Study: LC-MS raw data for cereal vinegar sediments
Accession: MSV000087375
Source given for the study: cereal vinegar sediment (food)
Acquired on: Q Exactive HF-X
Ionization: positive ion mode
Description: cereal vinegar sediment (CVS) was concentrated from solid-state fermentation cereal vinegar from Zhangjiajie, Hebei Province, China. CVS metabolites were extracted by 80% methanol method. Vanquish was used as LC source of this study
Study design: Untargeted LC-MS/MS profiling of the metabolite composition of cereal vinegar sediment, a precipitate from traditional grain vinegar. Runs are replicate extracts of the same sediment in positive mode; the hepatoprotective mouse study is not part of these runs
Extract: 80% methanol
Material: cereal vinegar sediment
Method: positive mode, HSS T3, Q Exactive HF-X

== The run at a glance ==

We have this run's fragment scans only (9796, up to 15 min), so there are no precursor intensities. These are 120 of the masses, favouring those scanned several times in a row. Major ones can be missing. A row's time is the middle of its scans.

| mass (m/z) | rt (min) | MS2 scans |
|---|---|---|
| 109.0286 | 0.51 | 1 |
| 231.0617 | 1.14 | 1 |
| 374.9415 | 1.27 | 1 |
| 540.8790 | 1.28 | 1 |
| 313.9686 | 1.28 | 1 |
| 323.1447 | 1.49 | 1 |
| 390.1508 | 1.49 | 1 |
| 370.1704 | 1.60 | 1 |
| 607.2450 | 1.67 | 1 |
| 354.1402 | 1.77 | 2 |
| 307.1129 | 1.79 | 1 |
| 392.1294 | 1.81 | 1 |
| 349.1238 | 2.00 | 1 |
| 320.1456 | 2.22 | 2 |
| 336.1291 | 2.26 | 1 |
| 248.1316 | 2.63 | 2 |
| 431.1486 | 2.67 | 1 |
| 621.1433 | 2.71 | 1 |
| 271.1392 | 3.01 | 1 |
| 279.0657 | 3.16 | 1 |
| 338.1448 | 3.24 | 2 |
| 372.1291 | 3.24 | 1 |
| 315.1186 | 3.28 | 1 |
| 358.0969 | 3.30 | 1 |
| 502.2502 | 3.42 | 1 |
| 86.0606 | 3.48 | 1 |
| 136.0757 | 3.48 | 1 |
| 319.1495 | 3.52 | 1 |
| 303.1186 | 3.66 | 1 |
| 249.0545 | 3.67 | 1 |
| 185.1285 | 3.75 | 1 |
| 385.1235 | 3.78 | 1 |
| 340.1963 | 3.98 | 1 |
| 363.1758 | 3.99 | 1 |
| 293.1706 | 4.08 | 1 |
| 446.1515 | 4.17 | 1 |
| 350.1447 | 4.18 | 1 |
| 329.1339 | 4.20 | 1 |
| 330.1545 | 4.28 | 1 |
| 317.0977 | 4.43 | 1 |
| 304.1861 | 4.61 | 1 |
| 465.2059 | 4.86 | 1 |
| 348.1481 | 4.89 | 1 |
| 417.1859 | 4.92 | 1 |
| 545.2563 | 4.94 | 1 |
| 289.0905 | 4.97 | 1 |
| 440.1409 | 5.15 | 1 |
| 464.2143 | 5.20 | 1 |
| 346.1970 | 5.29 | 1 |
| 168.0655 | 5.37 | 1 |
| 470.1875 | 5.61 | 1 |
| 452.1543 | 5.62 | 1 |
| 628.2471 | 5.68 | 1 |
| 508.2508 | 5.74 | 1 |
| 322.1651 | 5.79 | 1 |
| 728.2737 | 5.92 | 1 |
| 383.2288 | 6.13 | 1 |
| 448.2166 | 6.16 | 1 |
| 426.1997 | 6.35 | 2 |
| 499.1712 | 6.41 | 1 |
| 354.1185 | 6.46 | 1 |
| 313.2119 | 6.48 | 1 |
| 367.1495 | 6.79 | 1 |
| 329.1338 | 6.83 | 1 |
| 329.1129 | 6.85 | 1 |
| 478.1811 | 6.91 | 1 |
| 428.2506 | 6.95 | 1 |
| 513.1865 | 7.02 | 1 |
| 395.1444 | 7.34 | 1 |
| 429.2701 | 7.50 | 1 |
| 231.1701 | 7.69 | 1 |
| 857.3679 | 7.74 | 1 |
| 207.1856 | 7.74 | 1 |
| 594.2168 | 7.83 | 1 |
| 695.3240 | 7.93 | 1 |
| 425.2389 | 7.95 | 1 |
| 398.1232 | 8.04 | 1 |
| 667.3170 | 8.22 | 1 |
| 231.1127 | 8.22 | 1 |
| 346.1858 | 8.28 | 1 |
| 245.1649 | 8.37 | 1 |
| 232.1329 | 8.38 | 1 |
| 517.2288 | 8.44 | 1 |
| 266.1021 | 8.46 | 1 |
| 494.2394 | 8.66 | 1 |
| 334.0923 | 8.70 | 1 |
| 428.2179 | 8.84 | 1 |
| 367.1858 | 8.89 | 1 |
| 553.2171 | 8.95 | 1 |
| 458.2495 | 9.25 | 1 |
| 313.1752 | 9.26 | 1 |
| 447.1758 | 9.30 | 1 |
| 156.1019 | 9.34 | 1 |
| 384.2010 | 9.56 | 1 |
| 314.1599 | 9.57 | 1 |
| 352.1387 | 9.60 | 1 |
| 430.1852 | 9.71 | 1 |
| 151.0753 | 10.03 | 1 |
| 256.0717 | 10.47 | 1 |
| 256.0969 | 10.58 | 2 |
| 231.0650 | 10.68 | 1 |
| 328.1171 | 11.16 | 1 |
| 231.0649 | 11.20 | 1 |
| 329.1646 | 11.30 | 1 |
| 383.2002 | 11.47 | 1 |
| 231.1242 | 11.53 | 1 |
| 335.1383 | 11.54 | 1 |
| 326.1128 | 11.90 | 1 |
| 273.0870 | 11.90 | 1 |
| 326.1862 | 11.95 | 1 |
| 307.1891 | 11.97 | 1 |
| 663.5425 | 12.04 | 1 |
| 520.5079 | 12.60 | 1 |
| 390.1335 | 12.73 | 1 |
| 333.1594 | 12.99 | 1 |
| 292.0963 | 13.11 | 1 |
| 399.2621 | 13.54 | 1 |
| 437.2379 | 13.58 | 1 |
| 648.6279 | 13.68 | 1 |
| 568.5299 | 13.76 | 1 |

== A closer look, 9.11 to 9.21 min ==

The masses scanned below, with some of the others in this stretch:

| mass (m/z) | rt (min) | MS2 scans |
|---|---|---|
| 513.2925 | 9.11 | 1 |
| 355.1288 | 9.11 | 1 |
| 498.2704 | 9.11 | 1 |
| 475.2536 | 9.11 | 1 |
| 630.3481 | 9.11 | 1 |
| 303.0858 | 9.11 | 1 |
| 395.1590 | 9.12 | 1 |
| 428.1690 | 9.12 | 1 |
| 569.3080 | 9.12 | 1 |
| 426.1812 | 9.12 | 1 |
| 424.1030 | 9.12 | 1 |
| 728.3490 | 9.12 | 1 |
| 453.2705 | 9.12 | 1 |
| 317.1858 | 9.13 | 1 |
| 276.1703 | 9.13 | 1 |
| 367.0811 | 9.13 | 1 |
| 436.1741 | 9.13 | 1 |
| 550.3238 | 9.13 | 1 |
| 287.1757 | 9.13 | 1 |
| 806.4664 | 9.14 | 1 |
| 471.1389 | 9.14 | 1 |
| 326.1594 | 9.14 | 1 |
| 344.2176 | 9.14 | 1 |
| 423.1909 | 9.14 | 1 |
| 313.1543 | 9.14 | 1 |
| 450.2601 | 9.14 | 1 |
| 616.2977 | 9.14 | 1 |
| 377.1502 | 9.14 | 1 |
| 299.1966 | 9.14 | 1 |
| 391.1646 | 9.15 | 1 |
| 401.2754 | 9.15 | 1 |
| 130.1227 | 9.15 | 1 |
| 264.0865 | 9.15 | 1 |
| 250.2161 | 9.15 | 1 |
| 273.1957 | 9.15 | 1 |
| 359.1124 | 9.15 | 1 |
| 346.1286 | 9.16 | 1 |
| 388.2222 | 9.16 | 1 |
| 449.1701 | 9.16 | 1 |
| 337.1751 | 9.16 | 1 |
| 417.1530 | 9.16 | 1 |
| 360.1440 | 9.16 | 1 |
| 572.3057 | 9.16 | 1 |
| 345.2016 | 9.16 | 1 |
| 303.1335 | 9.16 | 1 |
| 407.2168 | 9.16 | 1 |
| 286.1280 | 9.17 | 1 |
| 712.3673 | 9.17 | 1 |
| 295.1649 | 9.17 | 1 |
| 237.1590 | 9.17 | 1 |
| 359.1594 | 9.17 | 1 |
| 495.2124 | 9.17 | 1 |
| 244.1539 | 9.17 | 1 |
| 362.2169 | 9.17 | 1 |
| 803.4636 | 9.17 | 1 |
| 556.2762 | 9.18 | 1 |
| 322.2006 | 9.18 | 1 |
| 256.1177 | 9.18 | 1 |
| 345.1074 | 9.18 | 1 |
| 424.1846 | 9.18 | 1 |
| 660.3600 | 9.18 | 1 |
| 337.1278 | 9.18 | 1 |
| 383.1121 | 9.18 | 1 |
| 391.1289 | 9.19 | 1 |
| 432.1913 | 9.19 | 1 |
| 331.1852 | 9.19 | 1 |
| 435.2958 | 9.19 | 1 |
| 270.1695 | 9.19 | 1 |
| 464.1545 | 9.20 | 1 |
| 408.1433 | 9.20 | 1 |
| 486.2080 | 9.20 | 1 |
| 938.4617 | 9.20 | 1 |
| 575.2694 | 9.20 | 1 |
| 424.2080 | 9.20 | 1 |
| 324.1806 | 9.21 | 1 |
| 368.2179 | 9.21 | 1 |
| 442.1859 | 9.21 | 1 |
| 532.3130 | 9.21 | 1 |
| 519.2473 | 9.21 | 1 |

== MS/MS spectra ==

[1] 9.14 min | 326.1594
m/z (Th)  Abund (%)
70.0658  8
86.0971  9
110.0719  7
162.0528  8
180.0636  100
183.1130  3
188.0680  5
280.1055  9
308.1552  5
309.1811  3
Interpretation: Ion formula C16H24NO6+; adduct and structure open.
Peak formulas, by exact mass:
  70.0658 = C4H8N+
  86.0971 = C5H12N+

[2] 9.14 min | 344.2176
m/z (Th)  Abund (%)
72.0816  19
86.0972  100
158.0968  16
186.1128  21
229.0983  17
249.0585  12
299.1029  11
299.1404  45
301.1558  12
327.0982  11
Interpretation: Best ion formula, uncertain: C16H30N3O5+.
Peak formulas, by exact mass:
  72.0816 = C4H10N+
  86.0972 = C5H12N+
  158.0968 = C11H12N+
  186.1128 = C9H16NO3+

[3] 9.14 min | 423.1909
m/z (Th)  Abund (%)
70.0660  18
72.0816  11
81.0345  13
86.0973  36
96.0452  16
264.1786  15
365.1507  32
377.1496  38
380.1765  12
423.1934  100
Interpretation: Low-mass fragments fit 96.0452 C5H6NO+, 86.0973 C5H12N+, 81.0345 C5H5O+, 72.0816 C4H10N+, 70.0660 C4H8N+. Possible markers: 86.0973 (leucine or isoleucine immonium), 70.0660 (proline immonium).

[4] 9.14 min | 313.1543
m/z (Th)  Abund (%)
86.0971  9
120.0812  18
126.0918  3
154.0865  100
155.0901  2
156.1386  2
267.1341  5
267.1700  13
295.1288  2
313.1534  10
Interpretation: Best ion formula, uncertain: C18H21N2O3+. Possibly formed in the source.
Peak formulas, by exact mass:
  86.0971 = C5H12N+
  120.0812 = C8H10N+
  154.0865 = C8H12NO2+
  313.1534 = C18H21N2O3+ (precursor)

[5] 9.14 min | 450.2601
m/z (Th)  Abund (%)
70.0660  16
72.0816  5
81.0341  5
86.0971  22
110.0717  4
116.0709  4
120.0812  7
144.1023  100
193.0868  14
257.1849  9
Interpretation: Best ion formula, uncertain: C21H41NO7P+. This spectrum alone may not be enough to confirm it.
Peak formulas, by exact mass:
  70.0660 = C4H8N+
  72.0816 = C4H10N+
  81.0341 = C5H5O+
  86.0971 = C5H12N+
  120.0812 = C8H10N+
  144.1023 = C7H14NO2+
  193.0868 = C11H13O3+

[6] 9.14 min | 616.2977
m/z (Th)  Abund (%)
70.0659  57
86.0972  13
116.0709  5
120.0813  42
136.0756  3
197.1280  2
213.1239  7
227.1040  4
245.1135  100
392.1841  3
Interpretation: Ion formula C30H42N5O9+; adduct and structure open. Likely class: Polypeptides.
Peak formulas, by exact mass:
  70.0659 = C4H8N+
  86.0972 = C5H12N+
  116.0709 = C5H10NO2+
  120.0813 = C8H10N+
  213.1239 = C10H17N2O3+
  245.1135 = C10H17N2O5+

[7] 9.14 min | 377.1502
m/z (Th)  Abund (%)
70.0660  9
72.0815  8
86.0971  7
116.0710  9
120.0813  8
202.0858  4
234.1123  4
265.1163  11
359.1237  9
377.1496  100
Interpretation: Low-mass fragments fit 120.0813 C8H10N+, 116.0710 C5H10NO2+, 86.0971 C5H12N+, 72.0815 C4H10N+, 70.0660 C4H8N+. Possible markers: 120.0813 (phenylalanine immonium), 86.0971 (leucine or isoleucine immonium), 70.0660 (proline immonium).

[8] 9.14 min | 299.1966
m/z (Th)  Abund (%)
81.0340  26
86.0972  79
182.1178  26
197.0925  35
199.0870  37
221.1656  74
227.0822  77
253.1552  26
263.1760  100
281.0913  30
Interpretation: Losses from the precursor: 2 H2O to 263.1760, C2H6O to 253.1552. Low-mass fragments fit 86.0972 C5H12N+, 81.0340 C5H5O+. Possible markers: 86.0972 (leucine or isoleucine immonium).

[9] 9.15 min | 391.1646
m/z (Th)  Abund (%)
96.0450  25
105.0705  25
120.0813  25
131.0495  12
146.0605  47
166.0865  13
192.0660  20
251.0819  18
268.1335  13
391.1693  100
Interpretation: Candidate ion formulas, none certain: C23H23N2O4+ 0.52; C15H27N4O6S+ 0.10. The first would be C23H22N2O4 as [M+H]+. Under C23H23N2O4+: fragment formulas: 268.1335 C17H18NO2+, 251.0819 C15H11N2O2+, 192.0660 C10H10NO3+, 166.0865 C9H12NO2+, 146.0605 C9H8NO+, 131.0495 C9H7O+, 120.0813 C8H10N+, 105.0705 C8H9+, 96.0450 C5H6NO+.

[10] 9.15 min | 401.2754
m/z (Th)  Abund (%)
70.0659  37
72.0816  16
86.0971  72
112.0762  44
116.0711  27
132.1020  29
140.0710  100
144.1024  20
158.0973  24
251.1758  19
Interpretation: Low-mass fragments fit 158.0973 C11H12N+, 144.1024 C7H14NO2+, 140.0710 C7H10NO2+, 116.0711 C5H10NO2+, 112.0762 C6H10NO+, 86.0971 C5H12N+, 72.0816 C4H10N+, 70.0659 C4H8N+. Possible markers: 86.0971 (leucine or isoleucine immonium), 70.0659 (proline immonium). Candidate ion formulas, none certain: C19H37N4O5+ 0.39.

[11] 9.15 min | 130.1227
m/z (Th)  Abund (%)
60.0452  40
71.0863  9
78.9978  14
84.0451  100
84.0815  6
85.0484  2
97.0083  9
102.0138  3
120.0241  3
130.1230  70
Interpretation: C7H16NO+; most likely C7H15NO as [M+H]+. No structure assigned.

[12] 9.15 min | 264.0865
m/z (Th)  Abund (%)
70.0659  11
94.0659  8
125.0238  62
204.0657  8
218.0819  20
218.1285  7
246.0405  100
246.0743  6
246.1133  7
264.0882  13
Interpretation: C13H14NO5+; most likely C13H13NO5 as [M+H]+. No structure assigned.

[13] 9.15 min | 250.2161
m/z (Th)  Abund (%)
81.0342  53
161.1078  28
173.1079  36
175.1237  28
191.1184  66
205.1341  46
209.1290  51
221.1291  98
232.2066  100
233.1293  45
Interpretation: Best ion formula, uncertain: C16H28NO+. Much of the strong signal is not assigned to this ion.

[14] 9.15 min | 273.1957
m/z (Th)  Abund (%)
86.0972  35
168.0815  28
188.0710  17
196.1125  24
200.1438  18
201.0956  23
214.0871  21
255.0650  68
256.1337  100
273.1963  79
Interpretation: Best ion formula, uncertain: C17H25N2O+. This scan alone may not settle the call.

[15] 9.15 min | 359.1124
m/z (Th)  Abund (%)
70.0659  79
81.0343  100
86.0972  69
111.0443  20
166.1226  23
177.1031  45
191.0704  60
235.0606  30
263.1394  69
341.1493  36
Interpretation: Low-mass fragments fit 111.0443 C6H7O2+, 86.0972 C5H12N+, 81.0343 C5H5O+, 70.0659 C4H8N+. Possible markers: 86.0972 (leucine or isoleucine immonium), 70.0659 (proline immonium).

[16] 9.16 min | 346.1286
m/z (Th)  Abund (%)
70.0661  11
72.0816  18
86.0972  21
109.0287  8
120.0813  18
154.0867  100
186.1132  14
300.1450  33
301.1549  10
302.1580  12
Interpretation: C18H20NO6+; most likely C18H19NO6 as [M+H]+. No structure assigned.
Peak formulas, by exact mass:
  70.0661 = C4H8N+
  72.0816 = C4H10N+
  86.0972 = C5H12N+
  109.0287 = C6H5O2+
  120.0813 = C8H10N+
  154.0867 = C8H12NO2+

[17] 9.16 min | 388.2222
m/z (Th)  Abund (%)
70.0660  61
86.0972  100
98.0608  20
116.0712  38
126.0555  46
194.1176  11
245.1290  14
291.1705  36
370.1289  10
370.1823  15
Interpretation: C21H30N3O4+; most likely C21H29N3O4 as [M+H]+. No structure assigned.
Peak formulas, by exact mass:
  70.0660 = C4H8N+
  86.0972 = C5H12N+
  98.0608 = C5H8NO+
  116.0712 = C5H10NO2+
  126.0555 = C6H8NO2+
  194.1176 = C11H16NO2+
  245.1290 = C14H17N2O2+
  291.1705 = C16H23N2O3+

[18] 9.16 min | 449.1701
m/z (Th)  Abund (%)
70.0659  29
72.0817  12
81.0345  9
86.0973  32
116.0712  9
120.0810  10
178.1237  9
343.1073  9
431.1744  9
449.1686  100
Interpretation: Low-mass fragments fit 120.0810 C8H10N+, 116.0712 C5H10NO2+, 86.0973 C5H12N+, 81.0345 C5H5O+, 72.0817 C4H10N+, 70.0659 C4H8N+. Possible markers: 120.0810 (phenylalanine immonium), 86.0973 (leucine or isoleucine immonium), 70.0659 (proline immonium).

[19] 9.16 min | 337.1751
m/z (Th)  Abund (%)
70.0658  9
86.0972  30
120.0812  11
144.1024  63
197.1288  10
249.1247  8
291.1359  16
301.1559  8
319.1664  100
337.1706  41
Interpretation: Best ion formula, uncertain: C17H25N2O5+.
Peak formulas, by exact mass:
  70.0658 = C4H8N+
  86.0972 = C5H12N+
  120.0812 = C8H10N+
  144.1024 = C7H14NO2+
  197.1288 = C10H17N2O2+
  249.1247 = C13H17N2O3+
  291.1359 = C15H19N2O4+
  301.1559 = C17H21N2O3+
  319.1664 = C17H23N2O4+

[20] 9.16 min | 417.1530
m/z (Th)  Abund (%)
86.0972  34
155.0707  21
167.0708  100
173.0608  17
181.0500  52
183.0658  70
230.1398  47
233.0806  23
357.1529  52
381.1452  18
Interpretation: Low-mass fragments fit 155.0707 C8H11O3+, 86.0972 C5H12N+. Possible markers: 86.0972 (leucine or isoleucine immonium).

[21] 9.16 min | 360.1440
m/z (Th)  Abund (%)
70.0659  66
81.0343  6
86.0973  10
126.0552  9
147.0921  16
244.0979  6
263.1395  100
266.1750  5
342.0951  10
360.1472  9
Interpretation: Best ion formula, uncertain: C19H22NO6+. This spectrum alone may not be enough to confirm it.

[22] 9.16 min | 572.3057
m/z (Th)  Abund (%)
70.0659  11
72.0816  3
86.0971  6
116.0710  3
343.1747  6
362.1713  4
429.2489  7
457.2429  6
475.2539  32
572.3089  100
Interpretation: C27H43N5NaO7+; most likely C27H43N5O7 as [M+Na]+. No structure assigned.
Chance of each structure for C27H43N5O7 [M+Na]+:
  CCC(C)C(NC(=O)C1CCCN1C(=O)C(NC(=O)C1CCC(=O)N1)C(C)CC)C(=O)N1CCCC1C(=O)O (in silico): 8%
  CC(C)CC(NC(=O)C1CCCN1C(=O)C(CC(C)C)NC(=O)C1CCC(=O)N1)C(=O)N1CCCC1C(=O)O (in silico): 4%
  other: 88%
Peak formulas, by exact mass:
  70.0659 = C4H8N+
  72.0816 = C4H10N+
  86.0971 = C5H12N+
  116.0710 = C5H10NO2+
  429.2489 = C21H34N4NaO4+
  457.2429 = C22H34N4NaO5+
  475.2539 = C22H36N4NaO6+
  572.3089 = C27H43N5NaO7+ (precursor)

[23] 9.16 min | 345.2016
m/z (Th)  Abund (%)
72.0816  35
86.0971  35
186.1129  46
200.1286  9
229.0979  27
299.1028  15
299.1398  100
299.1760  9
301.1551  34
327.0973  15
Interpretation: Ion formula C16H29N2O6+; adduct and structure open. This scan alone may not settle the call.

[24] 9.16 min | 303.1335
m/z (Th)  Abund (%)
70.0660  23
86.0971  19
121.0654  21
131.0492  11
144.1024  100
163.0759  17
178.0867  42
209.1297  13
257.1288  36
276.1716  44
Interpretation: C16H19N2O4+; most likely C16H18N2O4 as [M+H]+. No structure assigned.
Peak formulas, by exact mass:
  70.0660 = C4H8N+
  86.0971 = C5H12N+
  121.0654 = C8H9O+
  131.0492 = C9H7O+
  144.1024 = C7H14NO2+
  163.0759 = C10H11O2+
  178.0867 = C10H12NO2+
  257.1288 = C15H17N2O2+

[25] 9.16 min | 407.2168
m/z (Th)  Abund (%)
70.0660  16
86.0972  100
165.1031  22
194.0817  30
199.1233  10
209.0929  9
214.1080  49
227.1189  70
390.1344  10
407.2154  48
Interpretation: Low-mass fragments fit 165.1031 C9H13N2O+, 86.0972 C5H12N+, 70.0660 C4H8N+. Possible markers: 86.0972 (leucine or isoleucine immonium), 70.0660 (proline immonium). Candidate ion formulas, none certain: C21H31N2O6+ 0.43.

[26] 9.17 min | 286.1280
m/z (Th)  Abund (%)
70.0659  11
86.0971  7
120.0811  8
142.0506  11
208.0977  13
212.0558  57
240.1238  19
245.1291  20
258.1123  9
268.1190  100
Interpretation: C13H20NO6+; most likely C13H19NO6 as [M+H]+. No structure assigned.
Peak formulas, by exact mass:
  70.0659 = C4H8N+
  86.0971 = C5H12N+
  120.0811 = C8H10N+
  142.0506 = C6H8NO3+
  208.0977 = C11H14NO3+
  212.0558 = C9H10NO5+
  240.1238 = C12H18NO4+
  268.1190 = C13H18NO5+

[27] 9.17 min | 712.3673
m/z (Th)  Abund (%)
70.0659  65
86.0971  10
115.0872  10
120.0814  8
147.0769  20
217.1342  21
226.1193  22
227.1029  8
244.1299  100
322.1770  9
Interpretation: Low-mass fragments fit 147.0769 C5H11N2O3+, 120.0814 C8H10N+, 115.0872 C5H11N2O+, 86.0971 C5H12N+, 70.0659 C4H8N+. Possible markers: 70.0659 (proline immonium).

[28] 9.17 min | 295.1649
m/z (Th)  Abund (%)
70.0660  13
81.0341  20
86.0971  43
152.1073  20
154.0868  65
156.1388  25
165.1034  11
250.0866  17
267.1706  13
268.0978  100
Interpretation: C15H23N2O4+; most likely C15H22N2O4 as [M+H]+. No structure assigned.
Peak formulas, by exact mass:
  70.0660 = C4H8N+
  81.0341 = C5H5O+
  86.0971 = C5H12N+
  152.1073 = C9H14NO+
  154.0868 = C8H12NO2+
  156.1388 = C9H18NO+
  165.1034 = C9H13N2O+
  267.1706 = C14H23N2O3+

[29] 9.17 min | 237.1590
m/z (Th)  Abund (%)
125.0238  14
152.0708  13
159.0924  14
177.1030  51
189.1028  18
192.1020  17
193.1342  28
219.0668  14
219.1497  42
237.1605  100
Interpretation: Ion formula C13H21N2O2+; adduct and structure open.
Peak formulas, by exact mass:
  152.0708 = C8H10NO2+
  159.0924 = C10H11N2+
  177.1030 = C10H13N2O+
  189.1028 = C11H13N2O+
  192.1020 = C11H14NO2+
  193.1342 = C11H17N2O+
  219.1497 = C13H19N2O+
  237.1605 = C13H21N2O2+ (precursor)

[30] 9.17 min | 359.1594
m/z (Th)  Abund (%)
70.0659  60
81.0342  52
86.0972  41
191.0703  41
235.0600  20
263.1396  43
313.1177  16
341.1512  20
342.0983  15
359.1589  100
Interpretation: Losses from the precursor: H2O to 341.1512. Candidate ion formulas, none certain: C19H23N2O5+ 0.76. The first would be C19H22N2O5 as [M+H]+. Under C19H23N2O5+: assigned product ions: 341.1512 C19H21N2O4+, 263.1396 C14H19N2O3+, 191.0703 C11H11O3+, 86.0972 C5H12N+, 81.0342 C5H5O+, 70.0659 C4H8N+.

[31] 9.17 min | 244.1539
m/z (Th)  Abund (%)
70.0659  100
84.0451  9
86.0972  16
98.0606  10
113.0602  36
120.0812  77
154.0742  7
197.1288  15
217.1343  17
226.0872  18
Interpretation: Ion formula C12H22NO4+; adduct and structure open. Likely class: Carboxylic acids and derivatives.
Peak formulas, by exact mass:
  70.0659 = C4H8N+
  84.0451 = C4H6NO+
  86.0972 = C5H12N+
  98.0606 = C5H8NO+
  113.0602 = C6H9O2+
  120.0812 = C8H10N+

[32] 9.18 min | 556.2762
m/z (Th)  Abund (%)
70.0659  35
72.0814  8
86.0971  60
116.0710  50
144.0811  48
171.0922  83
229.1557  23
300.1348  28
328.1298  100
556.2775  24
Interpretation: C28H38N5O7+; most likely C28H37N5O7 as [M+H]+. No structure assigned.
Peak formulas, by exact mass:
  70.0659 = C4H8N+
  72.0814 = C4H10N+
  86.0971 = C5H12N+
  116.0710 = C5H10NO2+
  144.0811 = C10H10N+
  171.0922 = C11H11N2+
  229.1557 = C11H21N2O3+
  300.1348 = C16H18N3O3+
  328.1298 = C17H18N3O4+
  556.2775 = C28H38N5O7+ (precursor)

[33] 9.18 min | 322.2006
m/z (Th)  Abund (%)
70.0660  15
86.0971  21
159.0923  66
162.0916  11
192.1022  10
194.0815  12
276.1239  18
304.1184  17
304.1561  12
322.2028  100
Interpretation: Low-mass fragments fit 159.0923 C10H11N2+, 86.0971 C5H12N+, 70.0660 C4H8N+. Possible markers: 159.0923 (tryptophan immonium), 86.0971 (leucine or isoleucine immonium), 70.0660 (proline immonium).

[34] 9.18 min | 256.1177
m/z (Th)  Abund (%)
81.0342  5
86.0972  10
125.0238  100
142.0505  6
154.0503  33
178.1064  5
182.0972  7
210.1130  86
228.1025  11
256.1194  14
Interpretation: C12H18NO5+; most likely C12H17NO5 as [M+H]+. No structure assigned. Likely class: Carboxylic acids and derivatives.
Peak formulas, by exact mass:
  81.0342 = C5H5O+
  86.0972 = C5H12N+
  125.0238 = C6H5O3+
  142.0505 = C6H8NO3+
  154.0503 = C7H8NO3+
  210.1130 = C11H16NO3+
  256.1194 = C12H18NO5+ (precursor)

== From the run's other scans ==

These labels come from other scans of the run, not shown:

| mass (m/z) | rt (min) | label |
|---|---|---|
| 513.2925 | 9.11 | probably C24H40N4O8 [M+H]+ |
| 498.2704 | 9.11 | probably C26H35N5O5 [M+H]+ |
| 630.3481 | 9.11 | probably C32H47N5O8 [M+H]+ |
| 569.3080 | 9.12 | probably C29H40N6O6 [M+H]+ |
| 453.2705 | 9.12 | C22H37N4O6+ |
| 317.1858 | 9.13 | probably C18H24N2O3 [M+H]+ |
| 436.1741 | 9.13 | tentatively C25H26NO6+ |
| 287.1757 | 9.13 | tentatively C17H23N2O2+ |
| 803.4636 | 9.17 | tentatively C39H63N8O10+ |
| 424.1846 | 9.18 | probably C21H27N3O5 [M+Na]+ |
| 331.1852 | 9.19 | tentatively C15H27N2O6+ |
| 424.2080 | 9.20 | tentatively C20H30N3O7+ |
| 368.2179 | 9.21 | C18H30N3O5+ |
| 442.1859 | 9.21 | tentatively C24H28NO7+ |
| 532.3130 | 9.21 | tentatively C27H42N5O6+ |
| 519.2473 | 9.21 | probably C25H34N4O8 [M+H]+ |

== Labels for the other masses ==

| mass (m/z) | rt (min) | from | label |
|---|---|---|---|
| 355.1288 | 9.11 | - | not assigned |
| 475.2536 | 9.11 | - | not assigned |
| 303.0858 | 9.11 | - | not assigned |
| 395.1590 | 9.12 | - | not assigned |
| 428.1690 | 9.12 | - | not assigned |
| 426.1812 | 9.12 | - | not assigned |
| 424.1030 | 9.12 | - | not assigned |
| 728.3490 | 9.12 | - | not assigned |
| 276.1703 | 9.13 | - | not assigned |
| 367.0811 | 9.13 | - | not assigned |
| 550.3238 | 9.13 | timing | probably [M+H]+ of the molecule that gives 572.3057 (C27H43N5O7) |
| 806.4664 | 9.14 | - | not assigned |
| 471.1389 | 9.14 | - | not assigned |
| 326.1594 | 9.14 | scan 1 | C16H24NO6+ |
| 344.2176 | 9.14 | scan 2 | tentatively C16H30N3O5+ |
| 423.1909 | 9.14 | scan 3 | not assigned |
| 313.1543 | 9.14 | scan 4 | tentatively C18H21N2O3+ |
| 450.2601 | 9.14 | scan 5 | tentatively C21H41NO7P+ |
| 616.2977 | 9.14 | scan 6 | C30H42N5O9+ |
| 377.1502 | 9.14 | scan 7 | not assigned |
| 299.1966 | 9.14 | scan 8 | not assigned |
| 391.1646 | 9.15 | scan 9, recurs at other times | not assigned (perhaps background, or a peak's tail) |
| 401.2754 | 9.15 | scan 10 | not assigned |
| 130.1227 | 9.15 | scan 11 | probably C7H15NO [M+H]+ |
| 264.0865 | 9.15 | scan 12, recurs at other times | probably C13H13NO5 [M+H]+ (perhaps background, or a peak's tail) |
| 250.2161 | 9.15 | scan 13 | tentatively C16H28NO+ (the spectrum may be mixed) |
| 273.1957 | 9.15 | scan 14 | tentatively C17H25N2O+ |
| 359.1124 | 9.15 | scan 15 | not assigned |
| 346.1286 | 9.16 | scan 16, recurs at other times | probably C18H19NO6 [M+H]+ (perhaps background, or a peak's tail) |
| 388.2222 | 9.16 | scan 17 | probably C21H29N3O4 [M+H]+ |
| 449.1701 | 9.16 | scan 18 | not assigned |
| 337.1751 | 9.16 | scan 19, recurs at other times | tentatively C17H25N2O5+ (perhaps background, or a peak's tail) |
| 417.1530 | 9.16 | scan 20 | not assigned |
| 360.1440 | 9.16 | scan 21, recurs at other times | tentatively C19H22NO6+ (perhaps background, or a peak's tail) |
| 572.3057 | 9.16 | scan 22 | probably C27H43N5O7 [M+Na]+ |
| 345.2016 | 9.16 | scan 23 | probably C16H29N2O6+ |
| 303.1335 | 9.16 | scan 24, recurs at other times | probably C16H18N2O4 [M+H]+ (perhaps background, or a peak's tail) |
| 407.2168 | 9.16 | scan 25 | not assigned |
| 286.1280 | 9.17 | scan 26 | probably C13H19NO6 [M+H]+ |
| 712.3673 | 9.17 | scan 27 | not assigned |
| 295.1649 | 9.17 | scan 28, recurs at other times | probably C15H22N2O4 [M+H]+ (perhaps background, or a peak's tail) |
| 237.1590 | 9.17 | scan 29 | C13H21N2O2+ |
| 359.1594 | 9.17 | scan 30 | not assigned |
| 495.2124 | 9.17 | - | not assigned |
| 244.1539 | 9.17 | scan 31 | C12H22NO4+ |
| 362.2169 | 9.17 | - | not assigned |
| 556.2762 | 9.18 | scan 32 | probably C28H37N5O7 [M+H]+ |
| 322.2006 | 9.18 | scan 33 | not assigned |
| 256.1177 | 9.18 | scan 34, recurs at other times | probably C12H17NO5 [M+H]+ (perhaps background, or a peak's tail) |
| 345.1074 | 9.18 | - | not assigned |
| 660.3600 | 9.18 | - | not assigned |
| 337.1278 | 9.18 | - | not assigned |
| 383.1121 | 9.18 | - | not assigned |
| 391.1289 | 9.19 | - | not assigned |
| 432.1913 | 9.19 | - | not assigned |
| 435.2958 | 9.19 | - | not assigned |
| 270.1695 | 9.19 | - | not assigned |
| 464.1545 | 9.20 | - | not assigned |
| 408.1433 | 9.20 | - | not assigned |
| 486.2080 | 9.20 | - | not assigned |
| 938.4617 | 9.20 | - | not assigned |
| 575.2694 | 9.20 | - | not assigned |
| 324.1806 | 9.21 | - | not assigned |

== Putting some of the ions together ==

- At 9.16 min, 2 masses probably come from one molecule, C27H43N5O7: 572.3057 [M+Na]+ and 550.3238 [M+H]+.